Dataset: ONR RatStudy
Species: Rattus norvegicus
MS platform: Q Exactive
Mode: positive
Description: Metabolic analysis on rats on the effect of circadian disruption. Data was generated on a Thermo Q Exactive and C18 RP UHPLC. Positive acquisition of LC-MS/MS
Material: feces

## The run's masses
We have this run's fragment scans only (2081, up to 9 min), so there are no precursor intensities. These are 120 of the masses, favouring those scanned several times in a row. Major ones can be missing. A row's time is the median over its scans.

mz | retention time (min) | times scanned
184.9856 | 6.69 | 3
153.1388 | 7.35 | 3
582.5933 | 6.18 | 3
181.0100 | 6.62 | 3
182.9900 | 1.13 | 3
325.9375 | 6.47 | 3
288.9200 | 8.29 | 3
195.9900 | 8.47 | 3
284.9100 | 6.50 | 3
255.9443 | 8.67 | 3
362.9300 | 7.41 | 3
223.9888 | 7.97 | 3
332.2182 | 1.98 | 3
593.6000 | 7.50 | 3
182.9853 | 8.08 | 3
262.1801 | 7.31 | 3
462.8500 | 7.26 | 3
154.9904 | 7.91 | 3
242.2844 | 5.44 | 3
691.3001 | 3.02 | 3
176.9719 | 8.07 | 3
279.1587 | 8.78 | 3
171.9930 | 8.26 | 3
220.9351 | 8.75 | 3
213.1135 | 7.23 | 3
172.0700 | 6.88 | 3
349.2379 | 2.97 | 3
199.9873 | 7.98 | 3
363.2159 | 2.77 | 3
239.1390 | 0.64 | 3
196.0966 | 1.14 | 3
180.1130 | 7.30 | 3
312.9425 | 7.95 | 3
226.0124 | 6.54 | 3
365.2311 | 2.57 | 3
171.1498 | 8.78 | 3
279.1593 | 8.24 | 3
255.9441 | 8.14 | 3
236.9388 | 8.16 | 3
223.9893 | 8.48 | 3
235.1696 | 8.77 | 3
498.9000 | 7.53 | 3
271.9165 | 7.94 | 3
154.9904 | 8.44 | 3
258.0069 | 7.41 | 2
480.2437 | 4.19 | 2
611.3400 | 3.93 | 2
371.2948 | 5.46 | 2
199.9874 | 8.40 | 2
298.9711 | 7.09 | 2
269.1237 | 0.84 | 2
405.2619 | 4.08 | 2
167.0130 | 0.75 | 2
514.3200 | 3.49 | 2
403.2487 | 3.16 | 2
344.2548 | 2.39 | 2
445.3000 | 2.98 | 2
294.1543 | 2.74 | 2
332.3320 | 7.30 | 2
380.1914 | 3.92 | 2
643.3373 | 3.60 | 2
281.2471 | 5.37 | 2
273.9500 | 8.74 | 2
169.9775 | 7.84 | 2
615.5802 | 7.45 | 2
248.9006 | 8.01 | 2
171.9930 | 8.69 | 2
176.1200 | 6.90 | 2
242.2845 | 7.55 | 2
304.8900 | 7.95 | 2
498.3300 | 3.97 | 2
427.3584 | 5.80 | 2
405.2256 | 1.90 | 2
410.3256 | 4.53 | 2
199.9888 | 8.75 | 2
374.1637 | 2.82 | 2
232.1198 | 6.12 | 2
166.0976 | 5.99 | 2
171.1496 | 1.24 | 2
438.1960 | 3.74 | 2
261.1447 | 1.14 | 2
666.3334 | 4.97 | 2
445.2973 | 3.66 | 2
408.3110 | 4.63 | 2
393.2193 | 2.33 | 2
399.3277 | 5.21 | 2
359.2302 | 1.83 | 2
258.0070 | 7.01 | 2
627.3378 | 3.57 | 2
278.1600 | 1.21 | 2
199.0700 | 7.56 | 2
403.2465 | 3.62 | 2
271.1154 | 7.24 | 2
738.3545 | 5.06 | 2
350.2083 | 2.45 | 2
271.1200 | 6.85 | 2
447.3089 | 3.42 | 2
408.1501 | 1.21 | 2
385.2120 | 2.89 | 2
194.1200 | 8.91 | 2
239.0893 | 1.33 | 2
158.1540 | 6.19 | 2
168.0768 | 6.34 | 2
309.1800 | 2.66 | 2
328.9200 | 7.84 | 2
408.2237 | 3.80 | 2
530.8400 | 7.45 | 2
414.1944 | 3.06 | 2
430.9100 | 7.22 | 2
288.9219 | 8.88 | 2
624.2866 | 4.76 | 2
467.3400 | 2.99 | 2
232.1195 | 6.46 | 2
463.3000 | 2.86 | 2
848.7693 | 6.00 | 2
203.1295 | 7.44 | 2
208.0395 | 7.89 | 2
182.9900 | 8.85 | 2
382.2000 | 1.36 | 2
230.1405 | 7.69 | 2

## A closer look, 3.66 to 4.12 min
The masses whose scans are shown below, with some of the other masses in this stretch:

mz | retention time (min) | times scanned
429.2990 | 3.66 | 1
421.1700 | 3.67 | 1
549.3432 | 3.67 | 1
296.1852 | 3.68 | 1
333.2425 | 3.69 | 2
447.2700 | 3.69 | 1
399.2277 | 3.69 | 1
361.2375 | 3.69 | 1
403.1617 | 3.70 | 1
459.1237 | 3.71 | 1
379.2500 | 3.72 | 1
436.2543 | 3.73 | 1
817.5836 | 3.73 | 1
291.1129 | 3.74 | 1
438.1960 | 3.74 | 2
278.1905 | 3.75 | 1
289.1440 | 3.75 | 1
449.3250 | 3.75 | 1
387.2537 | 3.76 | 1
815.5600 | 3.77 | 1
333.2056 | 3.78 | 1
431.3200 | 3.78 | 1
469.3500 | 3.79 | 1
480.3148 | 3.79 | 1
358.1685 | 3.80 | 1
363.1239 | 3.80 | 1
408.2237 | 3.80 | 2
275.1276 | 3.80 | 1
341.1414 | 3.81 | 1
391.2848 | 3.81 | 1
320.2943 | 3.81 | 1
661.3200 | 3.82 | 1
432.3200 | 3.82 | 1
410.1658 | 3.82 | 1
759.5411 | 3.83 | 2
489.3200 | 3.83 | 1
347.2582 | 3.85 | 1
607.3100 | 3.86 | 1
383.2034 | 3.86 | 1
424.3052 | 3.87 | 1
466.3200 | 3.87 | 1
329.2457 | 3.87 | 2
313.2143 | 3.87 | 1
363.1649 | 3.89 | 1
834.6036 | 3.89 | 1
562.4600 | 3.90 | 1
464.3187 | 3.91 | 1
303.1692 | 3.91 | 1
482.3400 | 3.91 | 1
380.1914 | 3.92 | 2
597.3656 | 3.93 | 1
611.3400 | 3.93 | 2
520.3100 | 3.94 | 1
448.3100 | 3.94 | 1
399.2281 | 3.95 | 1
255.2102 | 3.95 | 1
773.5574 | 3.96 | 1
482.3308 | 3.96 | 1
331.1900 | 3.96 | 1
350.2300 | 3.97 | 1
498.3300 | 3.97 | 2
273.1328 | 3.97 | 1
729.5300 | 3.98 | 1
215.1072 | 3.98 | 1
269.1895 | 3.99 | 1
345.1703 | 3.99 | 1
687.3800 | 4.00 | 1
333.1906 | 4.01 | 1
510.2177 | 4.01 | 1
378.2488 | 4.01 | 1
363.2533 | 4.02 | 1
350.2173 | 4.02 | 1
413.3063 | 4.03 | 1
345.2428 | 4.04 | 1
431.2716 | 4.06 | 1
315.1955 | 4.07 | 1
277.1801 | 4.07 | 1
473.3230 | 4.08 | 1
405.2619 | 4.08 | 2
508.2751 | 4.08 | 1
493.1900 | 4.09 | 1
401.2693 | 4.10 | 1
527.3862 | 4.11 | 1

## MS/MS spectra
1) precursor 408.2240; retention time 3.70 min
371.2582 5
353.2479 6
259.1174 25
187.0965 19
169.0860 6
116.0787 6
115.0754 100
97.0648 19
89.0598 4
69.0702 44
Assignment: Ion C18H34NO9+, likely [M+NH4]+ of C18H30O9; structure open. Confidence 0.97.
Assigned peaks:
  259.1174 = C12H19O6+
  187.0965 = C9H15O4+
  169.0860 = C9H13O3+
  115.0754 = C6H11O2+
  97.0648 = C6H9O+
  89.0598 = C4H9O2+
  69.0702 = C5H9+

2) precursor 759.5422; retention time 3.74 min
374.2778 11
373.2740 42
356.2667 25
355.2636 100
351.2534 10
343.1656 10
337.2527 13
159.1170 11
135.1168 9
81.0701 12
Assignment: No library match. No confident formula. By mass alone: 159.1170 C12H15+, 135.1168 C10H15+, 81.0701 C6H9+.

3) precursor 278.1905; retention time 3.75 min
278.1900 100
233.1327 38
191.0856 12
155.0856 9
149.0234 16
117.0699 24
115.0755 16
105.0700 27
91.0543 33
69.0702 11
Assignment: Ion formula C20H24N+; adduct and structure open. Confidence 1.00.
Assigned peaks:
  278.1900 = C20H24N+ (precursor)
  233.1327 = C18H17+ (loss of C2H7N)
  191.0856 = C15H11+ (loss of C5H13N)
  155.0856 = C12H11+
  117.0699 = C9H9+
  105.0700 = C8H9+
  91.0543 = C7H7+
  69.0702 = C5H9+

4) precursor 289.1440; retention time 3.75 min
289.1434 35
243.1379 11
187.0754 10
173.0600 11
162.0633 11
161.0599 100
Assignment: Tentatively CC1(C(=O)O)CCCC2(C)c3ccc(O)cc3C(=O)CC12 (C17H20O4, [M+H]+). Confidence 0.65. Likely class: Prenol lipids.
Assigned peaks:
  289.1434 = C17H21O4+ (precursor)
  243.1379 = C16H19O2+ (loss of CH2O2)
  187.0754 = C12H11O2+
  173.0600 = C11H9O2+
  161.0599 = C10H9O2+
Possible structures for C17H20O4 [M+H]+ (probability):
  CC1(C(=O)O)CCCC2(C)c3ccc(O)cc3C(=O)CC12: 0.65
  CC1(C(=O)O)CCCC2(C)c3cc(O)ccc3C(=O)CC12 (in silico): 0.03
  none of these: 0.32

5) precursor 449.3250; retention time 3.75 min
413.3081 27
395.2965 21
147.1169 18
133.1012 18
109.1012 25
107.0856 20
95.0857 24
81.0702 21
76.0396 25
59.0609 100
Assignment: Best ion formula, uncertain: C27H45O5+. Confidence 0.80. Likely class: Steroids and steroid derivatives.
Assigned peaks:
  395.2965 = C27H39O2+ (loss of 3 H2O)
  147.1169 = C11H15+
  133.1012 = C10H13+
  109.1012 = C8H13+
  107.0856 = C8H11+
  95.0857 = C7H11+
  81.0702 = C6H9+

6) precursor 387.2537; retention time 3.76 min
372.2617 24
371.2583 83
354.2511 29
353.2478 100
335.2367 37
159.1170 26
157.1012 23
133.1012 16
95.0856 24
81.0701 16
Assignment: Ion formula C24H35O4+; adduct and structure open. Confidence 0.98.
Assigned peaks:
  159.1170 = C12H15+
  157.1012 = C12H13+
  133.1012 = C10H13+
  95.0856 = C7H11+
  81.0701 = C6H9+

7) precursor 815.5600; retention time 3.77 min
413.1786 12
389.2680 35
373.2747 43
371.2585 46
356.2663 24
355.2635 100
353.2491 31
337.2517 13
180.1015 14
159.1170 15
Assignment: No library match. No confident formula. By mass alone: 159.1170 C12H15+.

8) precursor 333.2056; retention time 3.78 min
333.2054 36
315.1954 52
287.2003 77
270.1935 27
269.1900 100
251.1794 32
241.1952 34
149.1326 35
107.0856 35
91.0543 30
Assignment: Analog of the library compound (C=CC1(C)CC(O)C2(CCC3C(C)(C(=O)O)CCCC3(C)C2=O)C1); mass difference -2.0157, -H2. Likely C20H28O4, observed as [M+H]+. Treat the relationship as a lead only.
Assigned peaks:
  333.2054 = C20H29O4+ (precursor)
  315.1954 = C20H27O3+ (loss of H2O)
  287.2003 = C19H27O2+ (loss of CH2O2)
  269.1900 = C19H25O+ (loss of CH2O2 + H2O)
  251.1794 = C19H23+
  241.1952 = C18H25+ (loss of C2H4O4)
  149.1326 = C11H17+
  107.0856 = C8H11+

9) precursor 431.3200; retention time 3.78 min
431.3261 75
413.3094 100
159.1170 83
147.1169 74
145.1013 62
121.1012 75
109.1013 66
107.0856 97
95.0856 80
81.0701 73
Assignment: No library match. Formula candidates: C24H47O4S+, score 0.28. Losses from the precursor: H2O to 413.3094. By mass alone: 159.1170 C12H15+, 147.1169 C11H15+, 145.1013 C11H13+, 121.1012 C9H13+, 109.1013 C8H13+, 107.0856 C8H11+, 95.0856 C7H11+, 81.0701 C6H9+.

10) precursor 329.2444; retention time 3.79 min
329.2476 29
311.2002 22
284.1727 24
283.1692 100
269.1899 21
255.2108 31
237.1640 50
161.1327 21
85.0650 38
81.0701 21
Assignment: Best ion formula, uncertain: C20H34NaO2+. The call may need more than this one scan.

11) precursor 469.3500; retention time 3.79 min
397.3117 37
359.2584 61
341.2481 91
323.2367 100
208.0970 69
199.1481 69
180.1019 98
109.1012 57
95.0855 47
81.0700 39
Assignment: Ion C27H49O6+, likely [M+H]+ of C27H48O6; structure open. This scan alone may not settle the call. Confidence 0.76.
Assigned peaks:
  397.3117 = C27H41O2+
  199.1481 = C15H19+
  109.1012 = C8H13+
  95.0855 = C7H11+
  81.0700 = C6H9+

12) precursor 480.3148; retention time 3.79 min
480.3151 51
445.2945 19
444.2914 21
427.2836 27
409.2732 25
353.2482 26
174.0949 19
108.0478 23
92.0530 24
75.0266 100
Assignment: Ion C27H46NO4S+, likely [M+H]+ of C27H45NO4S; structure open. Confidence 0.89.
Assigned peaks:
  480.3151 = C27H46NO4S+ (precursor)
  444.2914 = C27H42NO2S+ (loss of 2 H2O)
  353.2482 = C24H33O2+
  174.0949 = C8H16NOS+
  108.0478 = C3H10NOS+
  92.0530 = C3H10NS+
  75.0266 = C3H7S+
Possible structures for C27H45NO4S [M+H]+ (probability):
  CSCCNC(=O)CCC(C)C1CCC2C3C(O)CC4CC(O)CCC4(C)C3CC(=O)C12C (in silico): 0.11
  CSCCNC(=O)CCC(C)C1CCC2C3C(=O)C(O)C4CC(O)CCC4(C)C3CCC12C (in silico): 0.05
  none of these: 0.84

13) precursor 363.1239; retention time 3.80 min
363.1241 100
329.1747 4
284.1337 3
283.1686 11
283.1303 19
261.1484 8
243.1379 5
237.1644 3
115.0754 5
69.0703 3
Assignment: Ion C17H24NaO5S+, likely [M+Na]+ of C17H24O5S; structure open. Another ion of the same compound would help confirm this. Confidence 0.90.
Assigned peaks:
  363.1241 = C17H24NaO5S+ (precursor)
  283.1686 = C17H24NaO2+ (loss of SO3)
  283.1303 = C16H20NaO3+ (loss of CH4O2S)
  261.1484 = C16H21O3+
  115.0754 = C6H11O2+
  69.0703 = C5H9+

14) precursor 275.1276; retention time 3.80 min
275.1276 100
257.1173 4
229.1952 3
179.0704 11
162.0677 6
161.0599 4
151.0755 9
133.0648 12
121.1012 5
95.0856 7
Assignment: Ion formula C16H19O4+; adduct and structure open. Confidence 1.00.
Assigned peaks:
  275.1276 = C16H19O4+ (precursor)
  257.1173 = C16H17O3+ (loss of H2O)
  179.0704 = C10H11O3+ (loss of C6H8O)
  162.0677 = C10H10O2+•
  161.0599 = C10H9O2+
  151.0755 = C9H11O2+
  133.0648 = C9H9O+
  121.1012 = C9H13+
  95.0856 = C7H11+

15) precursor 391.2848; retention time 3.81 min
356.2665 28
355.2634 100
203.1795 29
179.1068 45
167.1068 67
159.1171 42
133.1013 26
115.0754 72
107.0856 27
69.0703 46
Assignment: Ion formula C24H39O4+; adduct and structure open. Confidence 0.99.
Assigned peaks:
  355.2634 = C24H35O2+ (loss of 2 H2O)
  203.1795 = C15H23+
  179.1068 = C11H15O2+
  167.1068 = C10H15O2+
  159.1171 = C12H15+
  133.1013 = C10H13+
  115.0754 = C6H11O2+
  107.0856 = C8H11+
  69.0703 = C5H9+

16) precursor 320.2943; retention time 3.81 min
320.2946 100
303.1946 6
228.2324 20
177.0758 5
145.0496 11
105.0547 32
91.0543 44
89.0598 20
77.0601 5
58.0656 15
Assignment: Best ion formula, uncertain: C21H38NO+.

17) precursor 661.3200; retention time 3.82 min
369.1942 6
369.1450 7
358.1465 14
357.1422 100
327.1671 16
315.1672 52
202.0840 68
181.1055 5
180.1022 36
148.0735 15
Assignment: Best ion formula, uncertain: C34H46N4NaO8+. Confidence 0.70.
Assigned peaks:
  202.0840 = C10H13NNaO2+
  180.1022 = C10H14NO2+
  148.0735 = C7H11NNaO+

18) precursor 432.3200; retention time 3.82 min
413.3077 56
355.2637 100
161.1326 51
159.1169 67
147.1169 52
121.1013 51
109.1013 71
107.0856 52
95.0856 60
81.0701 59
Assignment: Best ion formula, uncertain: C27H43O4+. The selected precursor is its M+1 isotope peak. Confidence 0.84.

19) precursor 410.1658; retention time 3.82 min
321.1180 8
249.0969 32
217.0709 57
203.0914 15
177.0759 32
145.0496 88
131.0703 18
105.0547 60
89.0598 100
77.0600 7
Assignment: Ion C16H28NO11+, likely [M+NH4]+ of C16H24O11; structure open. Confidence 0.82.
Assigned peaks:
  321.1180 = C13H21O9+ (loss of C3H7NO2)
  249.0969 = C10H17O7+
  217.0709 = C9H13O6+
  203.0914 = C9H15O5+
  177.0759 = C7H13O5+
  145.0496 = C6H9O4+
  131.0703 = C6H11O3+
  105.0547 = C4H9O3+
  89.0598 = C4H9O2+
  77.0600 = C3H9O2+
Possible structures for C16H24O11 [M+NH4]+ (probability):
  COC(=O)C(C)OC(=O)C(C)OC(=O)C(C)OC(=O)C(C)OC(=O)C(C)O (in silico): 0.10
  CC(C=O)OC(=O)C(C)OC(=O)OCCCOC(=O)C(C)OC(=O)C(C)O: 0.03
  none of these: 0.87

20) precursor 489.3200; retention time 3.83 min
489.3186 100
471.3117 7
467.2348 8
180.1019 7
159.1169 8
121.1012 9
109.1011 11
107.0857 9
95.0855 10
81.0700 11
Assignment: Ion C27H46NaO6+, likely [M+Na]+ of C27H46O6; structure open. Confidence 0.76.
Assigned peaks:
  489.3186 = C27H46NaO6+ (precursor)
  159.1169 = C12H15+
  121.1012 = C9H13+
  109.1011 = C8H13+
  107.0857 = C8H11+
  95.0855 = C7H11+
  81.0700 = C6H9+

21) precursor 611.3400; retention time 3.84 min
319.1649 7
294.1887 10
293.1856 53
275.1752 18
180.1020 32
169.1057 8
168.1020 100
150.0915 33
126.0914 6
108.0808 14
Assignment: Best ion formula, uncertain: C33H47N4O7+. Confidence 0.85.
Assigned peaks:
  319.1649 = C17H23N2O4+
  293.1856 = C16H25N2O3+
  275.1752 = C16H23N2O2+
  180.1020 = C10H14NO2+
  168.1020 = C9H14NO2+
  150.0915 = C9H12NO+
  126.0914 = C7H12NO+
  108.0808 = C7H10N+

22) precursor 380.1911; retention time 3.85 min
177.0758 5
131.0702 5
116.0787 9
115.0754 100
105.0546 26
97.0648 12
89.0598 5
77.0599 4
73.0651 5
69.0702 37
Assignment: Ion C16H30NO9+, likely [M+NH4]+ of C16H26O9; structure open. Confidence 0.94. Likely class: Carboxylic acids and derivatives.
Assigned peaks:
  177.0758 = C7H13O5+
  131.0702 = C6H11O3+
  115.0754 = C6H11O2+
  105.0546 = C4H9O3+
  97.0648 = C6H9O+
  89.0598 = C4H9O2+
  73.0651 = C4H9O+
  69.0702 = C5H9+

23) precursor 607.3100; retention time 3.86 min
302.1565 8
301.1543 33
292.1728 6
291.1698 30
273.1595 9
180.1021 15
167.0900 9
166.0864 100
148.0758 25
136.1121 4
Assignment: Ion formula C33H43N4O7+; adduct and structure open. Confidence 0.97. Likely class: Tetrapyrroles and derivatives.
Assigned peaks:
  301.1543 = C17H21N2O3+
  291.1698 = C16H23N2O3+
  273.1595 = C16H21N2O2+
  180.1021 = C10H14NO2+
  166.0864 = C9H12NO2+
  148.0758 = C9H10NO+

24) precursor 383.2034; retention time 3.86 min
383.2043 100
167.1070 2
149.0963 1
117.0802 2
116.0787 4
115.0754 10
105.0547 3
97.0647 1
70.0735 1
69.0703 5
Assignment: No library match. No confident formula. By mass alone: 105.0547 C4H9O3+, 69.0703 C5H9+.

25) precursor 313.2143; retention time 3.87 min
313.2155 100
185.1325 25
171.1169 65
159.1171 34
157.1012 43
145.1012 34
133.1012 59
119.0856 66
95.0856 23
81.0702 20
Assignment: Best ion formula, uncertain: C21H29O2+. Confidence 0.81.
Assigned peaks:
  313.2155 = C21H29O2+ (precursor)
  185.1325 = C14H17+
  171.1169 = C13H15+
  159.1171 = C12H15+
  157.1012 = C12H13+
  145.1012 = C11H13+
  133.1012 = C10H13+
  119.0856 = C9H11+
  95.0856 = C7H11+
  81.0702 = C6H9+

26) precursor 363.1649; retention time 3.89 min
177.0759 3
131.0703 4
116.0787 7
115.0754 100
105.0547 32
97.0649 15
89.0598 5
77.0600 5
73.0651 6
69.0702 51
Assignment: Elutes with scan 22, and together they fit one molecule, C16H26O9, as [M+NH4]+ there and [M+H]+ here. The ion is then C16H27O9+.
Assigned peaks:
  131.0703 = C6H11O3+
  115.0754 = C6H11O2+
  105.0547 = C4H9O3+
  97.0649 = C6H9O+
  89.0598 = C4H9O2+
  77.0600 = C3H9O2+
  73.0651 = C4H9O+
  69.0702 = C5H9+

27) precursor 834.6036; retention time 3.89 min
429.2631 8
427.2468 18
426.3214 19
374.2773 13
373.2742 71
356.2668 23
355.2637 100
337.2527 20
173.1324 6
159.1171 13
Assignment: Best ion formula, uncertain: C48H84NO10+. Confidence 0.62.
Assigned peaks:
  429.2631 = C26H37O5+
  427.2468 = C26H35O5+
  426.3214 = C24H44NO5+
  373.2742 = C24H37O3+
  355.2637 = C24H35O2+
  337.2527 = C24H33O+
  173.1324 = C13H17+
  159.1171 = C12H15+

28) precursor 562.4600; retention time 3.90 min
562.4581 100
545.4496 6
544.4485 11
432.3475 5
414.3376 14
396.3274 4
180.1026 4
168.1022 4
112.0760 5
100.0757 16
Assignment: Ion C33H60N3O4+, likely [M+H]+ of C33H59N3O4; structure open. Confidence 0.96.
Assigned peaks:
  562.4581 = C33H60N3O4+ (precursor)
  544.4485 = C33H58N3O3+ (loss of H2O)
  432.3475 = C27H46NO3+
  414.3376 = C27H44NO2+
  180.1026 = C10H14NO2+
  168.1022 = C9H14NO2+
  112.0760 = C6H10NO+
  100.0757 = C5H10NO+
Possible structures for C33H59N3O4 [M+H]+ (probability):
  CC(=O)NCCCCNCCCNC(=O)CCC(C)C1CCC2C3CCC4CC(O)CCC4(C)C3CC(O)C12C: 0.21
  CC(=O)NCCCCNCCCNC(=O)CCC(C)C1CCC2C3CC(O)C4CC(O)CCC4(C)C3CCC12C: 0.13
  none of these: 0.66

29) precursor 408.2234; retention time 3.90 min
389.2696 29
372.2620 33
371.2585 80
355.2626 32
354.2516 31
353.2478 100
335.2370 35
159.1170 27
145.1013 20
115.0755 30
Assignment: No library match. No confident formula. By mass alone: 159.1170 C12H15+, 145.1013 C11H13+.

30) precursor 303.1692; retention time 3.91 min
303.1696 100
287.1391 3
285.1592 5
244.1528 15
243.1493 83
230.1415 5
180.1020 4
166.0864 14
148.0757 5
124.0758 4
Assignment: Ion formula C17H23N2O3+; adduct and structure open. Confidence 0.99. Likely class: Tetrapyrroles and derivatives. May be an in-source fragment.
Assigned peaks:
  303.1696 = C17H23N2O3+ (precursor)
  285.1592 = C17H21N2O2+ (loss of H2O)
  243.1493 = C15H19N2O+ (loss of C2H4O2)
  180.1020 = C10H14NO2+
  166.0864 = C9H12NO2+
  148.0757 = C9H10NO+
  124.0758 = C7H10NO+

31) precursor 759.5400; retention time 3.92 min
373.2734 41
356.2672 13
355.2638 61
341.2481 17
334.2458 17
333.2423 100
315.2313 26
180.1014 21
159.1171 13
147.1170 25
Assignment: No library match. No confident formula. By mass alone: 159.1171 C12H15+, 147.1170 C11H15+.

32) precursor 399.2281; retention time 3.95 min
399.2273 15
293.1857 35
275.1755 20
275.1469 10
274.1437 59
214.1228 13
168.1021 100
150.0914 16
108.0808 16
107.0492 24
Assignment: Ion C23H31N2O4+, likely [M+H]+ of C23H30N2O4; structure open. Confidence 0.83.
Assigned peaks:
  399.2273 = C23H31N2O4+ (precursor)
  293.1857 = C16H25N2O3+
  275.1755 = C16H23N2O2+
  274.1437 = C16H20NO3+
  214.1228 = C14H16NO+
  168.1021 = C9H14NO2+
  150.0914 = C9H12NO+
  108.0808 = C7H10N+
  107.0492 = C7H7O+

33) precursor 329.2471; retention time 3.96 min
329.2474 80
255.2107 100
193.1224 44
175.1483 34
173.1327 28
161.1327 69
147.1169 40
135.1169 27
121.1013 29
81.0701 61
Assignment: Ion formula C22H33O2+; adduct and structure open. Confidence 1.00.
Assigned peaks:
  329.2474 = C22H33O2+ (precursor)
  255.2107 = C19H27+ (loss of C3H6O2)
  193.1224 = C12H17O2+
  175.1483 = C13H19+
  173.1327 = C13H17+
  161.1327 = C12H17+
  147.1169 = C11H15+
  135.1169 = C10H15+
  121.1013 = C9H13+
  81.0701 = C6H9+

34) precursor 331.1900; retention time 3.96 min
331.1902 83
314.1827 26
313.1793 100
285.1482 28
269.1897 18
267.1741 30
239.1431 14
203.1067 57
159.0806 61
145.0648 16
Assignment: Likely 15-Hydroxy-7-oxodehydroabietic acid, CC(C)(O)c1ccc2c(c1)C(=O)CC1C(C)(C(=O)O)CCCC21C or a close isomer (C20H26O4, [M+H]+). Confidence 0.76.
Assigned peaks:
  331.1902 = C20H27O4+ (precursor)
  313.1793 = C20H25O3+ (loss of H2O)
  285.1482 = C18H21O3+ (loss of C2H6O)
  269.1897 = C19H25O+ (loss of CH2O3)
  267.1741 = C19H23O+ (loss of CH2O2 + H2O)
  239.1431 = C17H19O+ (loss of C3H8O3)
  203.1067 = C13H15O2+
  159.0806 = C11H11O+
  145.0648 = C10H9O+
Possible structures for C20H26O4 [M+H]+ (probability):
  15-Hydroxy-7-oxodehydroabietic acid, CC(C)(O)c1ccc2c(c1)C(=O)CC1C(C)(C(=O)O)CCCC21C: 0.47
  CC(CO)c1ccc2c(c1)C(=O)CC1C(C)(C(=O)O)CCCC21C (in silico): 0.03
  none of these: 0.50

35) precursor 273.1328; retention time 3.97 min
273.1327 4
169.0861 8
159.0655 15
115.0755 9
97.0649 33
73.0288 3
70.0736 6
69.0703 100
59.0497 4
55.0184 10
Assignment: Best ion formula, uncertain: C13H21O6+. Confidence 0.59.
Assigned peaks:
  273.1327 = C13H21O6+ (precursor)
  169.0861 = C9H13O3+
  159.0655 = C7H11O4+
  115.0755 = C6H11O2+
  97.0649 = C6H9O+
  69.0703 = C5H9+
  59.0497 = C3H7O+
  55.0184 = C3H3O+

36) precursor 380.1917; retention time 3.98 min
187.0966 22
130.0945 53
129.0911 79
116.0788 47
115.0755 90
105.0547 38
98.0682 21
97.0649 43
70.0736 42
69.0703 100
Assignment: Best ion formula, uncertain: C16H30NO9+. Confidence 0.53.
Assigned peaks:
  187.0966 = C9H15O4+
  129.0911 = C7H13O2+
  115.0755 = C6H11O2+
  105.0547 = C4H9O3+
  97.0649 = C6H9O+
  69.0703 = C5H9+

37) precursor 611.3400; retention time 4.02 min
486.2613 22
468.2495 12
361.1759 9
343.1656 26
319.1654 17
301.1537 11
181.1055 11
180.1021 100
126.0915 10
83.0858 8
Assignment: Ion C33H47N4O7+, likely [M+H]+ of C33H46N4O7; structure open. Confidence 0.96.
Assigned peaks:
  468.2495 = C26H34N3O5+
  361.1759 = C19H25N2O5+
  343.1656 = C19H23N2O4+
  319.1654 = C17H23N2O4+
  301.1537 = C17H21N2O3+
  180.1021 = C10H14NO2+
  126.0915 = C7H12NO+
  83.0858 = C6H11+

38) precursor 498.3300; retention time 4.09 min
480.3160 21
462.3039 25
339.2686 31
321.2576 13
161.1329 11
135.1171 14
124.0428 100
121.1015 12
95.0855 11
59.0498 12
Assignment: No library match. No confident formula. By mass alone: 161.1329 C12H17+, 135.1171 C10H15+, 121.1015 C9H13+, 95.0855 C7H11+, 59.0498 C3H7O+.

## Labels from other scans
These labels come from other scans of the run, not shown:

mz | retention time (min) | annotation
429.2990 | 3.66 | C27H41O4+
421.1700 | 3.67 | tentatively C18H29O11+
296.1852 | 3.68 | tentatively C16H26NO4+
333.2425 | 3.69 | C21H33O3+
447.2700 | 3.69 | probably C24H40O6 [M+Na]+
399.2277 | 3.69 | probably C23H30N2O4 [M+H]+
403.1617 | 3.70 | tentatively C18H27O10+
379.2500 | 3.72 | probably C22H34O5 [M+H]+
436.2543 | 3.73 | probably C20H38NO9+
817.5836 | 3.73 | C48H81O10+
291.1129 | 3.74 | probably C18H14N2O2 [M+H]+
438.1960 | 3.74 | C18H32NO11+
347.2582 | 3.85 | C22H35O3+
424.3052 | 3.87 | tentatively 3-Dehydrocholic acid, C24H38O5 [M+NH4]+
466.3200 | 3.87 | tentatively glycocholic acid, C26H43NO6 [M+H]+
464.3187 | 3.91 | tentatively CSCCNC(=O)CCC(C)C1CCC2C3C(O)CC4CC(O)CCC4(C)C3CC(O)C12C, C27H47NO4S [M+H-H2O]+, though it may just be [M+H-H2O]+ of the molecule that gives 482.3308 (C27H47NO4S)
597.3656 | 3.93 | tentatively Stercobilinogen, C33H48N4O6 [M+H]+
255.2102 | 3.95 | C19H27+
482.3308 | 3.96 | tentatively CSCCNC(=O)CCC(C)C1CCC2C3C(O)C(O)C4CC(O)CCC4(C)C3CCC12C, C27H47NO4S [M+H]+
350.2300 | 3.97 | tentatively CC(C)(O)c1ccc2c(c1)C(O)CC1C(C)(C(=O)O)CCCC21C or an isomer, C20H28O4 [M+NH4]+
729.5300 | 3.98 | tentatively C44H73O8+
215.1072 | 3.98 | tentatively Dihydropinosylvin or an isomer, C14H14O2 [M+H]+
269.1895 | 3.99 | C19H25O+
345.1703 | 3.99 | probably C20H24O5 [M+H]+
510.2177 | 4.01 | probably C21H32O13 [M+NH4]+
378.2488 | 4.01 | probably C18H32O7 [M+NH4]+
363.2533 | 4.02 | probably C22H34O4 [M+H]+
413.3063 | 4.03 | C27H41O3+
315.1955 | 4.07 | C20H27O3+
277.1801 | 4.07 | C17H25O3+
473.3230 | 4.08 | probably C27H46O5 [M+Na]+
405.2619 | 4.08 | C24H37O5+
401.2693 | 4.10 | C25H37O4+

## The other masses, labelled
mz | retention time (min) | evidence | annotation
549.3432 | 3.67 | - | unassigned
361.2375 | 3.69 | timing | probably [M+H-H2O]+ of the molecule that gives 379.2500 (C22H34O5)
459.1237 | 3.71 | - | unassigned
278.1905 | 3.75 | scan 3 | C20H24N+
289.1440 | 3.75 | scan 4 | tentatively CC1(C(=O)O)CCCC2(C)c3ccc(O)cc3C(=O)CC12, C17H20O4 [M+H]+
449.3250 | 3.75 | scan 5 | tentatively C27H45O5+
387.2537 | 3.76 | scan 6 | C24H35O4+
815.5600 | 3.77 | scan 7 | unassigned
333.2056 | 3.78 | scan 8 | probably C20H28O4 [M+H]+
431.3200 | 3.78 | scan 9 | unassigned
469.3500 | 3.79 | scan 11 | probably C27H48O6 [M+H]+
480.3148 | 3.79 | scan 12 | probably C27H45NO4S [M+H]+
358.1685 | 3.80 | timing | probably [M+NH4]+ of the molecule that gives 363.1239 (C17H24O5S)
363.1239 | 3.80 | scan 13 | probably C17H24O5S [M+Na]+
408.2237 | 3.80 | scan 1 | probably C18H30O9 [M+NH4]+
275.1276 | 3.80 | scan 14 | C16H19O4+
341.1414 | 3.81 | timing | probably [M+H]+ of the molecule that gives 363.1239 (C17H24O5S)
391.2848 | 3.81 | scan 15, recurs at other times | C24H39O4+ (perhaps background, or a peak's tail)
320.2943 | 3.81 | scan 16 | tentatively C21H38NO+
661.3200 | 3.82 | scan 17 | tentatively C34H46N4NaO8+
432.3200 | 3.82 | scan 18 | perhaps an isotope peak of C27H43O4+
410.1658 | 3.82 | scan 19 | probably C16H24O11 [M+NH4]+
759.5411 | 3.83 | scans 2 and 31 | unassigned
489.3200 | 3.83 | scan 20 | probably C27H46O6 [M+Na]+
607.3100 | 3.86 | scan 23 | C33H43N4O7+
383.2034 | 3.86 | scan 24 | unassigned
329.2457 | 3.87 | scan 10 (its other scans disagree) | tentatively C20H34NaO2+
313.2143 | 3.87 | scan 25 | tentatively C21H29O2+
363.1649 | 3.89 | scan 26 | probably C16H26O9 [M+H]+
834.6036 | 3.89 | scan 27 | tentatively C48H84NO10+
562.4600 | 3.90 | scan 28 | probably C33H59N3O4 [M+H]+
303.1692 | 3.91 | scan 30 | C17H23N2O3+
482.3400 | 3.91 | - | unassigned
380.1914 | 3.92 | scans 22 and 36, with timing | probably [M+NH4]+ of the molecule that gives 363.1649 (C16H26O9)
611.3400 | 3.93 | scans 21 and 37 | probably C33H46N4O7 [M+H]+
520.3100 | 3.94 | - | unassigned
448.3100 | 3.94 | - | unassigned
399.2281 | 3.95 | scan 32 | probably C23H30N2O4 [M+H]+
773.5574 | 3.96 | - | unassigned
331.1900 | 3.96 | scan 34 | likely 15-Hydroxy-7-oxodehydroabietic acid or an isomer, C20H26O4 [M+H]+
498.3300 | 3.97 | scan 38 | unassigned
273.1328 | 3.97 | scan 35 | tentatively C13H21O6+
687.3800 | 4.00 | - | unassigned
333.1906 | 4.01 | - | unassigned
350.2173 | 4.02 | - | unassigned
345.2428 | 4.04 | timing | probably [M+H-H2O]+ of the molecule that gives 363.2533 (C22H34O4)
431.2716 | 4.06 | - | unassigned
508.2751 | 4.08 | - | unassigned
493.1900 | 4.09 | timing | probably [M+H]+ of the molecule that gives 510.2177 (C21H32O13)
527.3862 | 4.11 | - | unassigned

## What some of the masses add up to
- At 3.72 min, 2 masses probably come from one molecule, C22H34O5: 379.2500 [M+H]+ and 361.2375 [M+H-H2O]+.
- At 3.80 min, 3 masses probably come from one molecule, C17H24O5S: 363.1239 [M+Na]+, 341.1414 [M+H]+ and 358.1685 [M+NH4]+.
- At 3.89 min, 2 masses probably come from one molecule, C16H26O9: 363.1649 [M+H]+ and 380.1914 [M+NH4]+.
- At 4.01 min, 2 masses probably come from one molecule, C21H32O13: 510.2177 [M+NH4]+ and 493.1900 [M+H]+.
- At 4.02 min, 2 masses probably come from one molecule, C22H34O4: 363.2533 [M+H]+ and 345.2428 [M+H-H2O]+.